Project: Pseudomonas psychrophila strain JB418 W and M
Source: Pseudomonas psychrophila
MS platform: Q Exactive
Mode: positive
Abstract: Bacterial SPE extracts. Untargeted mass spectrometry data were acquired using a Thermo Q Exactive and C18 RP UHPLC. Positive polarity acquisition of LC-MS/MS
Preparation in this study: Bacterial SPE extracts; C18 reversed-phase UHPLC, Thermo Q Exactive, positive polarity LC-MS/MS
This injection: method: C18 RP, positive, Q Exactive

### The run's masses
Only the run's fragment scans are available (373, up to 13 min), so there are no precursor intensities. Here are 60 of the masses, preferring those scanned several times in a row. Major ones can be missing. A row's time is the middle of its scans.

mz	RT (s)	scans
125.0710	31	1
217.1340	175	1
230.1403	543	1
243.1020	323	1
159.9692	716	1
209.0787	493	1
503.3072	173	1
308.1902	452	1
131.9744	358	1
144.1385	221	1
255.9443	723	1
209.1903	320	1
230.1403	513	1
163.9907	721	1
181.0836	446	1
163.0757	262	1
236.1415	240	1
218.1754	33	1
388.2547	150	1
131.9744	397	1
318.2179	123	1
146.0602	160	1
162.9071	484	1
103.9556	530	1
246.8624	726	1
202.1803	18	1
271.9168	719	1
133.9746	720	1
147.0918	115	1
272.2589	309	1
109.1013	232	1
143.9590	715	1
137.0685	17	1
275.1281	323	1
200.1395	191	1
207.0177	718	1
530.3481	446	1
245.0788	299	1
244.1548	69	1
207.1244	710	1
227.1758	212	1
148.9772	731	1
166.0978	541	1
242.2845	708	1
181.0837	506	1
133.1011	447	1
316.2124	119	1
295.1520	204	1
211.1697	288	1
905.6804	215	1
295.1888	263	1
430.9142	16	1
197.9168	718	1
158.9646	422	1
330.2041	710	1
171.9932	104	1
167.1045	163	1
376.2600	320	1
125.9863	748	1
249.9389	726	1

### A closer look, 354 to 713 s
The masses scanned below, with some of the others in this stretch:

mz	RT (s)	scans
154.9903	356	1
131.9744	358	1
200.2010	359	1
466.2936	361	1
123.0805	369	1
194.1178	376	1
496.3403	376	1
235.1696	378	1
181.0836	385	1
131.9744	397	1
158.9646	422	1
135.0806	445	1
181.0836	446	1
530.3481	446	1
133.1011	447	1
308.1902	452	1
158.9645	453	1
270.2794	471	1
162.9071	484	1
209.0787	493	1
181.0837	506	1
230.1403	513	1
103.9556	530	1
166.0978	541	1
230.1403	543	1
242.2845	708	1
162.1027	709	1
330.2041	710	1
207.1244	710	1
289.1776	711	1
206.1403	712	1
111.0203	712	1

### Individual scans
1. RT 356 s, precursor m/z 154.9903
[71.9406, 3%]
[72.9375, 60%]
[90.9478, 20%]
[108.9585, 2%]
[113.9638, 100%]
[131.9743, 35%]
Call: Likely inorganic or metal-containing ion.

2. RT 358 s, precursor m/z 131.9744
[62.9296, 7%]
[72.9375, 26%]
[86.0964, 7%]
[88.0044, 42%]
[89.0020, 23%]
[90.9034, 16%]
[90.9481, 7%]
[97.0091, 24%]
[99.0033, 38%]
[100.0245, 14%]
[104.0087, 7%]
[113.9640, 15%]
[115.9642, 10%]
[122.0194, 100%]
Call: Likely inorganic or metal-containing ion.

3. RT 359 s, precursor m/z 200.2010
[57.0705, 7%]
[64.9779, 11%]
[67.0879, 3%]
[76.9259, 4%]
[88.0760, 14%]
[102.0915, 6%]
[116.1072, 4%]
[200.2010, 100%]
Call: Likely Dodecanamide, CCCCCCCCCCCC(N)=O or a close isomer (C12H25NO, [M+H]+).
Annotated peaks:
m/z 57.0705 C4H9+
m/z 88.0760 C4H10NO+
m/z 102.0915 C5H12NO+ loss of C7H14
m/z 116.1072 C6H14NO+ loss of C6H12
m/z 200.2010 C12H26NO+ precursor

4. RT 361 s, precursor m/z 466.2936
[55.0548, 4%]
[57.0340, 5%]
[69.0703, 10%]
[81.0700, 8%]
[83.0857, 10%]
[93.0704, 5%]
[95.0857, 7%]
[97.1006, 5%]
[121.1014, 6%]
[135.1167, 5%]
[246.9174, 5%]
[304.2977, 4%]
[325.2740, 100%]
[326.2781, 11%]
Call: Fragments are those of a lysophosphatidylethanolamine. Mass fits LPE 17:1, C22H44NO7P, as [M+H]+. Double-bond position and branching are not determined.
Annotated peaks:
m/z 55.0548 C4H7+
m/z 57.0340 C3H5O+
m/z 69.0703 C5H9+
m/z 81.0700 C6H9+
m/z 83.0857 C6H11+
m/z 93.0704 C7H9+
m/z 95.0857 C7H11+
m/z 97.1006 C7H13+
m/z 121.1014 C9H13+
m/z 135.1167 C10H15+
m/z 325.2740 C20H37O3+

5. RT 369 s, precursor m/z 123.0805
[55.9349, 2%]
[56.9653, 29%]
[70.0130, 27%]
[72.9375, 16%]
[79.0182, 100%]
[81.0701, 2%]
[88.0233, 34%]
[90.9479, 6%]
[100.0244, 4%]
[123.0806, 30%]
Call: Likely formula C8H10O ([M+H]+, ion C8H11O+).

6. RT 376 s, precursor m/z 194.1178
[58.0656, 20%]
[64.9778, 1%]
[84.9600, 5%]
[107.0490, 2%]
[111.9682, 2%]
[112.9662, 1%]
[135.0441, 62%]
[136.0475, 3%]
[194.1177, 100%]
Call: [M]+ of C11H16NO2; best candidate, uncertain: (4-carboxyphenyl)methyl-trimethylazanium, C[N+](C)(C)Cc1ccc(C(=O)O)cc1.
Annotated peaks:
m/z 58.0656 C3H8N+
m/z 135.0441 C8H7O2+ loss of C3H9N
m/z 194.1177 C11H16NO2+ precursor
Candidates for C11H16NO2 [M]+, with the chance of each:
(4-carboxyphenyl)methyl-trimethylazanium, C[N+](C)(C)Cc1ccc(C(=O)O)cc1 (0.57)
(3-carboxyphenyl)methyl-trimethylazanium, C[N+](C)(C)Cc1cccc(C(=O)O)c1 (0.06)
something else (0.37)

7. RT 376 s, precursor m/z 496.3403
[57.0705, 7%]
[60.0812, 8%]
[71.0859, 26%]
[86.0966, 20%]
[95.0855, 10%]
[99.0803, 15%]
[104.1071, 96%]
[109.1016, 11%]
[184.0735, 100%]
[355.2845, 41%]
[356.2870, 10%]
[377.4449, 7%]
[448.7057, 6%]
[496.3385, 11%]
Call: lysophosphatidylcholine; LPC 16:0; C24H50NO7P; [M+H]+. Branching and the place of the chain on the backbone are not determined.
Annotated peaks:
m/z 57.0705 C4H9+
m/z 60.0812 C3H10N+
m/z 71.0859 C5H11+
m/z 86.0966 C5H12N+
m/z 95.0855 C7H11+
m/z 99.0803 C6H11O+
m/z 104.1071 C5H14NO+
m/z 109.1016 C8H13+
m/z 184.0735 C5H15NO4P+
m/z 355.2845 C21H39O4+
m/z 496.3385 C24H51NO7P+ precursor

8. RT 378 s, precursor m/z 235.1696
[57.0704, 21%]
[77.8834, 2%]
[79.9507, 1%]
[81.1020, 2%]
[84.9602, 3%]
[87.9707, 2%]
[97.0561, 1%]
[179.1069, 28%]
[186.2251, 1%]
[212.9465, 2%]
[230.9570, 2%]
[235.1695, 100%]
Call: [M+H]+ of C15H22O2, probably 3,5-Ditert-butyl-4-hydroxybenzaldehyde, CC(C)(C)c1cc(C=O)cc(C(C)(C)C)c1O.
Annotated peaks:
m/z 57.0704 C4H9+ from *C(C)(C)C
m/z 179.1069 C11H15O2+ from *c1cc(C=O)cc(C(C)(C)C)c1O
m/z 235.1695 C15H23O2+ precursor
Candidates for C15H22O2 [M+H]+, with the chance of each:
3,5-Ditert-butyl-4-hydroxybenzaldehyde, CC(C)(C)c1cc(C=O)cc(C(C)(C)C)c1O (0.75)
3,5-Di-tert-butylsalicylaldehyde, CC(C)(C)c1cc(C=O)c(O)c(C(C)(C)C)c1 (0.11)
something else (0.14)

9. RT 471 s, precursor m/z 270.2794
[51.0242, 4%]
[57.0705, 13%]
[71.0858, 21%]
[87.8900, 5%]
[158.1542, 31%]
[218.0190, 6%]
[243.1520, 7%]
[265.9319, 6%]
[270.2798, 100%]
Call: Likely formula C17H35NO ([M+H]+, ion C17H36NO+).
Annotated peaks:
m/z 57.0705 C4H9+
m/z 71.0858 C5H11+
m/z 158.1542 C9H20NO+
m/z 270.2798 C17H36NO+ precursor
Candidates for C17H35NO [M+H]+, with the chance of each:
N,N-bis(2-ethylhexyl)formamide, CCCCC(CC)CN(C=O)CC(CC)CCCC (0.28)
N,N-dioctylformamide, CCCCCCCCN(C=O)CCCCCCCC (0.06)
N-octylnonanamide, CCCCCCCCNC(=O)CCCCCCCC (0.04)
something else (0.62)

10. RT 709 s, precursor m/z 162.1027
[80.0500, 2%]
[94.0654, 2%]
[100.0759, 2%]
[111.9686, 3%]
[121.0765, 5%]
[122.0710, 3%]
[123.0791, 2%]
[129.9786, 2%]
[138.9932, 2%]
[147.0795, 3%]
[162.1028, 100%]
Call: Ion formula C9H12N3+; adduct and structure open.
Annotated peaks:
m/z 80.0500 C5H6N+ loss of C4H6N2
m/z 94.0654 C6H8N+ loss of C3H4N2
m/z 121.0765 C7H9N2+ loss of C2H3N
m/z 122.0710 C6H8N3+ loss of C3H4
m/z 123.0791 C6H9N3+•
m/z 147.0795 C8H9N3+•
m/z 162.1028 C9H12N3+ precursor

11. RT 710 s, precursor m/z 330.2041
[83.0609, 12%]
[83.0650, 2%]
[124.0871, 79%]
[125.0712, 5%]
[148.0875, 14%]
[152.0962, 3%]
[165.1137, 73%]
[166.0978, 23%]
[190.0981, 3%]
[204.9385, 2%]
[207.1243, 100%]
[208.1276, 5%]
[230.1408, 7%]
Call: Ion formula C16H24N7O+; adduct and structure open. This ion alone may not settle the call.
Annotated peaks:
m/z 83.0609 C4H7N2+
m/z 124.0871 C6H10N3+
m/z 125.0712 C6H9N2O+
m/z 148.0875 C8H10N3+
m/z 165.1137 C8H13N4+
m/z 166.0978 C8H12N3O+
m/z 207.1243 C10H15N4O+
m/z 230.1408 C12H16N5+

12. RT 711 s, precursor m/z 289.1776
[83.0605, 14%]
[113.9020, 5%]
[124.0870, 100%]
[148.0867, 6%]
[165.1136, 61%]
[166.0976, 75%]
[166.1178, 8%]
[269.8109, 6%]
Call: Likely formula C14H20N6O ([M+H]+, ion C14H21N6O+).
Annotated peaks:
m/z 83.0605 C4H7N2+
m/z 124.0870 C6H10N3+
m/z 148.0867 C8H10N3+
m/z 165.1136 C8H13N4+
m/z 166.0976 C8H12N3O+

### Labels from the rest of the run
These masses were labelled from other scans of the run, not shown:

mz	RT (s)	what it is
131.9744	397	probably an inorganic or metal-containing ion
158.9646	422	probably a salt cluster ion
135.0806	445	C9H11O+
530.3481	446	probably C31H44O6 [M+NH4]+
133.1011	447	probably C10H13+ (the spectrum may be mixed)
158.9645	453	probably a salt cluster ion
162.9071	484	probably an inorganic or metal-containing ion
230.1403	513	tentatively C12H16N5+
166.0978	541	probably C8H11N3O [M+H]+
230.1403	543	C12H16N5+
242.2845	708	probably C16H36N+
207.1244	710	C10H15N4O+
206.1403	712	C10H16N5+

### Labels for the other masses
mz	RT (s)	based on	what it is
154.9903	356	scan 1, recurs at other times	probably an inorganic or metal-containing ion (perhaps background, or a peak's tail)
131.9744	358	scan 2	probably an inorganic or metal-containing ion
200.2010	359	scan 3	likely Dodecanamide or an isomer, C12H25NO [M+H]+, usually a lab contaminant
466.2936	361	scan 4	LPE 17:1, C22H44NO7P [M+H]+
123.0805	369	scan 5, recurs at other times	probably C8H10O [M+H]+ (perhaps background, or a peak's tail)
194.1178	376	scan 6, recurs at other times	tentatively (4-carboxyphenyl)methyl-trimethylazanium, C11H16NO2 [M]+, usually a lab contaminant (perhaps background, or a peak's tail)
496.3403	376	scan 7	LPC 16:0, C24H50NO7P [M+H]+
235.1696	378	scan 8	likely 3,5-Ditert-butyl-4-hydroxybenzaldehyde, C15H22O2 [M+H]+, usually a lab contaminant
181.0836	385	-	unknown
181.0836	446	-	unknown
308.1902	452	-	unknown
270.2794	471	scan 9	probably C17H35NO [M+H]+
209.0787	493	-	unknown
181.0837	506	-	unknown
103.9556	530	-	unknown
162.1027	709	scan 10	C9H12N3+
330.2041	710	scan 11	probably C16H24N7O+
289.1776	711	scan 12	probably C14H20N6O [M+H]+
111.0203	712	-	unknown